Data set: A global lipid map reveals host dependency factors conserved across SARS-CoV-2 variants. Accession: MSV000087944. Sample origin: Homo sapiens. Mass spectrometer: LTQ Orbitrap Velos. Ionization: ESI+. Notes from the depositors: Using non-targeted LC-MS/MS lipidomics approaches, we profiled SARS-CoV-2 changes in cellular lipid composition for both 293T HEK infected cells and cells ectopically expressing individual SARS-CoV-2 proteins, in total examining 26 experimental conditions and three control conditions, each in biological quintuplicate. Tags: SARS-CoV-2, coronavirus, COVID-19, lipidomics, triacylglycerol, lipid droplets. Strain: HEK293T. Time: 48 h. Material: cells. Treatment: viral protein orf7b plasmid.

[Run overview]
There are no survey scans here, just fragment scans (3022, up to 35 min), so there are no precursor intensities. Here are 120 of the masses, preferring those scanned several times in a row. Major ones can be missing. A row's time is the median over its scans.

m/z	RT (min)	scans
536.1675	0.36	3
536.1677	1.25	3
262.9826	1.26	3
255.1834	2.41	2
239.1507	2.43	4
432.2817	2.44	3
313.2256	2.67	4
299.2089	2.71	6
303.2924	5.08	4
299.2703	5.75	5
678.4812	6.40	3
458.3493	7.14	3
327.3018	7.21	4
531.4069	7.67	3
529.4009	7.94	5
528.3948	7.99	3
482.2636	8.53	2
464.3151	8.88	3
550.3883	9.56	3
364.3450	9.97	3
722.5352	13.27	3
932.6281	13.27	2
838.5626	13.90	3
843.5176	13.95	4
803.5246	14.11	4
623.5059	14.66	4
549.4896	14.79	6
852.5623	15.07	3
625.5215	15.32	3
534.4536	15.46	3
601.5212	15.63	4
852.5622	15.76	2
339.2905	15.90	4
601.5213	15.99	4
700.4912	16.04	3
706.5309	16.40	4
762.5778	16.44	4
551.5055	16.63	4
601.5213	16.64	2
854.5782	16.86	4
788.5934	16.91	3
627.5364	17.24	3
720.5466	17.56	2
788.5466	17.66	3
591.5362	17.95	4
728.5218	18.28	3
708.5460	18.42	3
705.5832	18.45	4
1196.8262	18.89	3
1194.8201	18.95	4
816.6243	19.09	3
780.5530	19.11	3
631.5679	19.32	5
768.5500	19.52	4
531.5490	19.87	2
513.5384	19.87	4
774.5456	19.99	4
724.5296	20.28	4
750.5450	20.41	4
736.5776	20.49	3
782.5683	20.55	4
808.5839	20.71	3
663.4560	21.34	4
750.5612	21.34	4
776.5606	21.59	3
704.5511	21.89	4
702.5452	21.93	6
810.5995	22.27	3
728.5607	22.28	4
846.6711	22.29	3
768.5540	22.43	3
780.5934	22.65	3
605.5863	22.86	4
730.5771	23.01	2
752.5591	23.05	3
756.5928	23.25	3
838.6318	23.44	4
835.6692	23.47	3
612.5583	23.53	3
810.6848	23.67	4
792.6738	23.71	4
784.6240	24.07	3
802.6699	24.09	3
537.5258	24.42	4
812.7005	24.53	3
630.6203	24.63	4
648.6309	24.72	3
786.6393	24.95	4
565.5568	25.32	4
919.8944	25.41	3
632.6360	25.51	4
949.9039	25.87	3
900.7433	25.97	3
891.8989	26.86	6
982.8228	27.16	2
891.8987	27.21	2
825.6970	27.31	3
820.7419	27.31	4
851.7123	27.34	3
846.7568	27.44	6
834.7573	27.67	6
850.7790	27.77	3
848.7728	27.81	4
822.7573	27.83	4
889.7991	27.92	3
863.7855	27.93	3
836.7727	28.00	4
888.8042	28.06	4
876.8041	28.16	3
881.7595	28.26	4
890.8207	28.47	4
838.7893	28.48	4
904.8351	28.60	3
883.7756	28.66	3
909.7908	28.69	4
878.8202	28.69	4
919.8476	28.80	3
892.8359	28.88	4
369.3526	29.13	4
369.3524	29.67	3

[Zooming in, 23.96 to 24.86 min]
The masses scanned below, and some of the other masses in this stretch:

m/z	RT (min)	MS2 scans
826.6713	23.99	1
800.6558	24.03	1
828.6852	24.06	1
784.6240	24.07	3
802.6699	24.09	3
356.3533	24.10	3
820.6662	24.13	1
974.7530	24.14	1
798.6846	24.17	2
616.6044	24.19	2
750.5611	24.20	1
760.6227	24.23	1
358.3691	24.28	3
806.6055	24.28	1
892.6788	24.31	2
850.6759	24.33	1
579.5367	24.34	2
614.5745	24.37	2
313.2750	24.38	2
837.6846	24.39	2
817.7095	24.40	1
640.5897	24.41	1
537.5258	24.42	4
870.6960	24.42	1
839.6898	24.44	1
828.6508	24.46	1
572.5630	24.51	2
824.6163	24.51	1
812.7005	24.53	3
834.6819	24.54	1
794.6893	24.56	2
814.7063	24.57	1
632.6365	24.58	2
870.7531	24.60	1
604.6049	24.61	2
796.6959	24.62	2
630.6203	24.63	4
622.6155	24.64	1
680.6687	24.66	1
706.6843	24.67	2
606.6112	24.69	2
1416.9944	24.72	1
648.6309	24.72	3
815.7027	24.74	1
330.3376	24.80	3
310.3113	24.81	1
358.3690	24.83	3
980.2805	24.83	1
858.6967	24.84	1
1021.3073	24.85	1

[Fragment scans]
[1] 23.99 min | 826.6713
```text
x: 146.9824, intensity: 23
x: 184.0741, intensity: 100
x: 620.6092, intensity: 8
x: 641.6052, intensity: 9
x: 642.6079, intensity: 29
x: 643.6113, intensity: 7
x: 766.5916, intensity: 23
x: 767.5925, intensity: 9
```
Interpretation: Ion C48H93NO7P+, likely [M+H]+ of C48H92NO7P; structure open. Class: Glycerophospholipids.
Fragment ions: m/z 184.0741 C5H15NO4P+; m/z 641.6052 C47H77+; m/z 766.5916 C45H83O7P+•

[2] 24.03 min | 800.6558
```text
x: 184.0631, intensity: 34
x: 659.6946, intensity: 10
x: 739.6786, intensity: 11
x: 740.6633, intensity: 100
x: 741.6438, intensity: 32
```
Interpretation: Ion formula probably C46H91NO7P+. This scan alone may not settle the call.

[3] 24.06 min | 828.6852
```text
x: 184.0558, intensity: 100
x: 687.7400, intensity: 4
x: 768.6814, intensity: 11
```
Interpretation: Ion formula probably C48H95NO7P+. This scan alone may not settle the call. Much of the strong signal is not assigned to this ion.

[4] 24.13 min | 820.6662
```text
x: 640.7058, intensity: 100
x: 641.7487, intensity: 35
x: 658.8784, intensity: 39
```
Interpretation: Ion formula probably C47H91NNaO8+. Another ion of the same compound would help confirm this.

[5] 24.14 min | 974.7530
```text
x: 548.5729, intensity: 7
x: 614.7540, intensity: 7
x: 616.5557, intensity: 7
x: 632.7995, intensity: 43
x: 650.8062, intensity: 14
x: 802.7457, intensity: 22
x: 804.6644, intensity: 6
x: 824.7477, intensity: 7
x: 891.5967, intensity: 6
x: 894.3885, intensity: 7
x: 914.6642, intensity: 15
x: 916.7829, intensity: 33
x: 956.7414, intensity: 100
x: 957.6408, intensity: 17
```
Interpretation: Likely the lipid Hex2Cer 42:1;O2 (C54H103NO13, [M+H]+).
Fragment ions: m/z 802.7457 C52H98O5+•; m/z 956.7414 C54H102NO12+ (H2O lost)

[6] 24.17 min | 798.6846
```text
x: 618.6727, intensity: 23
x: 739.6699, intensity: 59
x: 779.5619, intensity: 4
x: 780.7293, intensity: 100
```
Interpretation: Ion formula probably C47H92NO8+. This scan alone may not settle the call.

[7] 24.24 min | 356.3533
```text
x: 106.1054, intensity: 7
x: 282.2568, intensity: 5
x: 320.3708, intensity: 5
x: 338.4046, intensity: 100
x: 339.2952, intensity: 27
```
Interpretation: Composition C22H46NO2+; not identified further. Much of the strong signal is not assigned to this ion.

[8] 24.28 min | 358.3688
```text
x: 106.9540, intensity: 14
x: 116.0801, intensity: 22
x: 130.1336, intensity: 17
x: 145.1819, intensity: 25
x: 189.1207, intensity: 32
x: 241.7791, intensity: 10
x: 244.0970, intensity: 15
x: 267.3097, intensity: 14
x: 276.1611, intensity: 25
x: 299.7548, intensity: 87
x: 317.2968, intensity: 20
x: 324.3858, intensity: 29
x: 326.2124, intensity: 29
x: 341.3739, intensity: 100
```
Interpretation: Ion formula probably C22H48NO2+. Much of the strong signal is not assigned to this ion.

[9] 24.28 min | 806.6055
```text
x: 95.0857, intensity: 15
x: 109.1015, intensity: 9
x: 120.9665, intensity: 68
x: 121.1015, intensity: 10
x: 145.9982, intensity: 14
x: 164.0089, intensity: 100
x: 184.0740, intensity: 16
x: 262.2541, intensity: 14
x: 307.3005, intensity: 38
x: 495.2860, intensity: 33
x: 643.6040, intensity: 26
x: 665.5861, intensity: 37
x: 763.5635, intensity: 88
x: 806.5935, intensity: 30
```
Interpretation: Ion formula probably C45H86NNaO7P+. Class: Glycerophospholipids.
Fragment ions: m/z 95.0857 C7H11+; m/z 109.1015 C8H13+; m/z 121.1015 C9H13+; m/z 145.9982 C2H6NNaO3P+; m/z 164.0089 C2H8NNaO4P+; m/z 262.2541 C18H32N+; m/z 307.3005 C21H39O+; m/z 495.2860 C25H45NaO6P+; m/z 665.5861 C43H78NaO3+ (C2H8NO4P lost); m/z 763.5635 C43H81NaO7P+ (C2H5N lost)

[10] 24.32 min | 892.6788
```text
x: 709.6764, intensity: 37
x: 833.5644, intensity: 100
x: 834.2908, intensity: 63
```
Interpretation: Composition C50H96NNaO8P+; not identified further. This scan alone may not settle the call. Much of the strong signal is not assigned to this ion.

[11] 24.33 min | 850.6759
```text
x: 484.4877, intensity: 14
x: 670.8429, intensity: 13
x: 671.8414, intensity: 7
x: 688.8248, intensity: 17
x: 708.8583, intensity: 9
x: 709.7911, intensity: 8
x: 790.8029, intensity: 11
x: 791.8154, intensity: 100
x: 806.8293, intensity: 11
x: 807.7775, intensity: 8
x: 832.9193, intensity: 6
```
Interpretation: Ion formula probably C48H93NNaO9+. Another ion of the same compound would help confirm this.

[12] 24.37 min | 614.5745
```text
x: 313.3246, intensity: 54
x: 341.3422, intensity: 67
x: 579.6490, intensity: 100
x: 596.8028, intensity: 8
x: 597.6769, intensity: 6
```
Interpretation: Ion formula probably C37H76NO5+. This scan alone may not settle the call. Much of the strong signal is not assigned to this ion.

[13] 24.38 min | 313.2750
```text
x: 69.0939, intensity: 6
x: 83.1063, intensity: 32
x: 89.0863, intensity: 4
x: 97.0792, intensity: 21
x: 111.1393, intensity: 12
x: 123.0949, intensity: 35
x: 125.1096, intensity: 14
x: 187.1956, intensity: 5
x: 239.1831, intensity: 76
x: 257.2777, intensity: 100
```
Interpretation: Ion formula probably C19H37O3+. This scan alone may not settle the call. Much of the strong signal is not assigned to this ion.

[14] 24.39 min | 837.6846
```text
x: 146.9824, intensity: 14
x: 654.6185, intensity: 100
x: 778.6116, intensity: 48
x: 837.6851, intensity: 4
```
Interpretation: Likely the lipid SM 42:1;O2 (C47H95N2O6P, [M+Na]+).
Fragment ions: m/z 146.9824 C2H5NaO4P+; m/z 654.6185 C42H81NNaO2+ (C5H14NO4P lost); m/z 778.6116 C44H86NNaO6P+ (C3H9N lost); m/z 837.6851 C47H95N2NaO6P+ precursor

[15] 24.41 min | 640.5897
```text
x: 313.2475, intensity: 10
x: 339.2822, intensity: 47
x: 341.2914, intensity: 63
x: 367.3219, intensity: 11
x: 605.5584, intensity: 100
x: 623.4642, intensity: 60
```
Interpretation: Composition C39H78NO5+; not identified further.

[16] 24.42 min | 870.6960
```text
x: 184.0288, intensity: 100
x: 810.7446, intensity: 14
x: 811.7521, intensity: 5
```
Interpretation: Ion formula probably C50H97NO8P+. This scan alone may not settle the call.
Fragment ions: m/z 184.0288 C8H9O3P+•

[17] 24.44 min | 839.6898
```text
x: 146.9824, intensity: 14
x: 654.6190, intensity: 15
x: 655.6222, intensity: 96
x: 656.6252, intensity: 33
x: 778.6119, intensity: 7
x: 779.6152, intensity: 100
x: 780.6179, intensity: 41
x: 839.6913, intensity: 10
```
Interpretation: Ion formula probably C47H95N2NaO6P+. The selected precursor is its M+2 isotope peak.

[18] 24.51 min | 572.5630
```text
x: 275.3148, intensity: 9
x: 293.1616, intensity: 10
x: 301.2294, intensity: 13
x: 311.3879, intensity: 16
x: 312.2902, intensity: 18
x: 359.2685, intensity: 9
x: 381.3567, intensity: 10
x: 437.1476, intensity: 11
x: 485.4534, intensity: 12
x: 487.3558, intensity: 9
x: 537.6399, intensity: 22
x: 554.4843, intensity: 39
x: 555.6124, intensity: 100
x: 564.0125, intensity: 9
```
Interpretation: Ion formula probably C35H74NO4+. This scan alone may not settle the call.

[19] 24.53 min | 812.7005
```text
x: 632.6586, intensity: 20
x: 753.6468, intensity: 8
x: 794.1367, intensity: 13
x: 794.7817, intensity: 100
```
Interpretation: Composition C48H94NO8+; not identified further. This scan alone may not settle the call. Much of the strong signal is not assigned to this ion.

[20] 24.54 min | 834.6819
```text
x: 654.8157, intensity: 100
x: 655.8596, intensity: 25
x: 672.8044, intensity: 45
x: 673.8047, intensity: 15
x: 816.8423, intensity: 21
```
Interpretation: Composition C48H93NNaO8+; not identified further. Another ion of the same compound would help confirm this.

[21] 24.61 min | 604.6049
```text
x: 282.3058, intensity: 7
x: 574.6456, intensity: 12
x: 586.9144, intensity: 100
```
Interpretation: Composition C40H78NO2+; not identified further. This scan alone may not settle the call. Much of the strong signal is not assigned to this ion.

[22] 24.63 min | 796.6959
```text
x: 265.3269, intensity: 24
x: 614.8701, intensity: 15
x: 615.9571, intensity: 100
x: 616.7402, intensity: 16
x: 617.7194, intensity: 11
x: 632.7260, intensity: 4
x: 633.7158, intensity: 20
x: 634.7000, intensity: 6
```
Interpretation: Ion formula probably C48H92NO7+. The selected precursor is its M+2 isotope peak.

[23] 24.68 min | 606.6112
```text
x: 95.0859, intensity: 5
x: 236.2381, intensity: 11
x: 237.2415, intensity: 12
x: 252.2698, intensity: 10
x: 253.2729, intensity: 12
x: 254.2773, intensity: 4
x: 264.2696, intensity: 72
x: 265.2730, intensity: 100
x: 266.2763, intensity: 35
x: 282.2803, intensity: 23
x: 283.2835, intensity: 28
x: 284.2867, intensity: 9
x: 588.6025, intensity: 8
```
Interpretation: Ion formula probably C40H78NO2+. The selected precursor is its M+2 isotope peak.

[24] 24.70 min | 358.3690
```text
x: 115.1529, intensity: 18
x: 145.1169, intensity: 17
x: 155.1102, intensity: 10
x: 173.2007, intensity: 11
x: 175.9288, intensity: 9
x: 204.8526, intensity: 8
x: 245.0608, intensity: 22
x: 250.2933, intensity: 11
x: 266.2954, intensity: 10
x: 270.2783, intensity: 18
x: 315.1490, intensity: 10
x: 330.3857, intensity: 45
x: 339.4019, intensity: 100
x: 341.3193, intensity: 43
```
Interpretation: Ion formula probably C22H48NO2+. Much of the strong signal is not assigned to this ion.

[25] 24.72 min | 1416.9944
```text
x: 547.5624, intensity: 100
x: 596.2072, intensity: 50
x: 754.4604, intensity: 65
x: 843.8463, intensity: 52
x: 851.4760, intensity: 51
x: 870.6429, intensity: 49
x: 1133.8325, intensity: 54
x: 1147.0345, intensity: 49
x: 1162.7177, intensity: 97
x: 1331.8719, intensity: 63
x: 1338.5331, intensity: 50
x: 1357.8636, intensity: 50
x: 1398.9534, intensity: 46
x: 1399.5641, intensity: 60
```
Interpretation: Ion formula probably C77H144NO17P2+. Much of the strong signal is not assigned to this ion.

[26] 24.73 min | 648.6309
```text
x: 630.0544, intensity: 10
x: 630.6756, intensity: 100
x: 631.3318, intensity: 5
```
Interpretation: Composition C42H82NO3+; not identified further. This scan alone may not settle the call. Much of the strong signal is not assigned to this ion.

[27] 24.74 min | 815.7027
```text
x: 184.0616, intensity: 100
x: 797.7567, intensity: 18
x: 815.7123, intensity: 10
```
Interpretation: Ion formula probably C47H96N2O6P+. This scan alone may not settle the call.

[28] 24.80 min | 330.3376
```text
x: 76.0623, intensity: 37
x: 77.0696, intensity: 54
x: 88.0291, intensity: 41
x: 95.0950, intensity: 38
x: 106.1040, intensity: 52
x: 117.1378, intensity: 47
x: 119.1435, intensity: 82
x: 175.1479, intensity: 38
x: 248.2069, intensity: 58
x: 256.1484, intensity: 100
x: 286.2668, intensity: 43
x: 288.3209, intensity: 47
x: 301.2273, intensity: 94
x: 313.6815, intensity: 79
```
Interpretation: Ion formula probably C20H44NO2+. Much of the strong signal is not assigned to this ion.

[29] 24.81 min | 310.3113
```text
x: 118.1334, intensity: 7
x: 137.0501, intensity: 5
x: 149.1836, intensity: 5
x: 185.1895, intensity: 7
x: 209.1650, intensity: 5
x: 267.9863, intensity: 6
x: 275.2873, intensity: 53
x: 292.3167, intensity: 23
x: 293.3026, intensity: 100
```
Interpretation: Ion formula probably C20H40NO+. This scan alone may not settle the call. Much of the strong signal is not assigned to this ion.

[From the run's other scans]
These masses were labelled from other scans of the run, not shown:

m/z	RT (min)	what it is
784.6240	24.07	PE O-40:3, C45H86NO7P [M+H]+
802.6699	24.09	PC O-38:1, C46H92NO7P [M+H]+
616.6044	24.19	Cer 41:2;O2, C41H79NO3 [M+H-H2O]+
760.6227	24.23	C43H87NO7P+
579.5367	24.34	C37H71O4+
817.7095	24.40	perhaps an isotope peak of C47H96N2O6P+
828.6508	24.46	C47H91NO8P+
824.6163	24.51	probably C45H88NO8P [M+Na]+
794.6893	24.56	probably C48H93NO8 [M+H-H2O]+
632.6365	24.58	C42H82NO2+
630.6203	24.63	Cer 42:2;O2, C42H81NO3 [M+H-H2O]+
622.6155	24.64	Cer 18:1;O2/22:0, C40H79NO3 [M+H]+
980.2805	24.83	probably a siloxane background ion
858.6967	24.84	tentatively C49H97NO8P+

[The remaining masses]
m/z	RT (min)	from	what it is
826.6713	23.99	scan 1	probably C48H92NO7P [M+H]+
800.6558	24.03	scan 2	tentatively C46H91NO7P+
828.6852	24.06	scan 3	tentatively C48H95NO7P+ (the spectrum may be mixed)
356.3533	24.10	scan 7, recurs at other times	probably C22H46NO2+ (the spectrum may be mixed) (perhaps background, or a peak's tail)
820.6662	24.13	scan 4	tentatively C47H91NNaO8+
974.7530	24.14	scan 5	likely Hex2Cer 42:1;O2, C54H103NO13 [M+H]+
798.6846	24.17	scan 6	tentatively C47H92NO8+
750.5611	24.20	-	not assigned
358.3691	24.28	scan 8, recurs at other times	tentatively C22H48NO2+ (the spectrum may be mixed) (perhaps background, or a peak's tail)
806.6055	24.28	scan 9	tentatively C45H86NNaO7P+
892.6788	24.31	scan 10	probably C50H96NNaO8P+ (the spectrum may be mixed)
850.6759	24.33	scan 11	tentatively C48H93NNaO9+
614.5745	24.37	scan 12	tentatively C37H76NO5+ (the spectrum may be mixed)
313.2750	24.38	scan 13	tentatively C19H37O3+ (the spectrum may be mixed)
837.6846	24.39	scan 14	likely SM 42:1;O2, C47H95N2O6P [M+Na]+
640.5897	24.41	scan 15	probably C39H78NO5+
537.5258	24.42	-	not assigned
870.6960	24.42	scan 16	tentatively C50H97NO8P+
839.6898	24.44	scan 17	perhaps an isotope peak of C47H95N2NaO6P+
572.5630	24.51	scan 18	tentatively C35H74NO4+
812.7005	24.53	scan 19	probably C48H94NO8+ (the spectrum may be mixed)
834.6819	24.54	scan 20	probably C48H93NNaO8+
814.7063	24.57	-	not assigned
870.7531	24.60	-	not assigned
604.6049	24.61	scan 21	probably C40H78NO2+ (the spectrum may be mixed)
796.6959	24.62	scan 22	perhaps an isotope peak of C48H92NO7+
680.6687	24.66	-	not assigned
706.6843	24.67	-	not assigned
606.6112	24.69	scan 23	perhaps an isotope peak of C40H78NO2+
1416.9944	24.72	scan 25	tentatively C77H144NO17P2+ (the spectrum may be mixed)
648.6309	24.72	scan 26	probably C42H82NO3+ (the spectrum may be mixed)
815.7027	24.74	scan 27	tentatively C47H96N2O6P+
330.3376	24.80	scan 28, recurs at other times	tentatively C20H44NO2+ (the spectrum may be mixed) (perhaps background, or a peak's tail)
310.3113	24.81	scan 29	tentatively C20H40NO+ (the spectrum may be mixed)
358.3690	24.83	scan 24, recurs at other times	tentatively C22H48NO2+ (the spectrum may be mixed) (perhaps background, or a peak's tail)
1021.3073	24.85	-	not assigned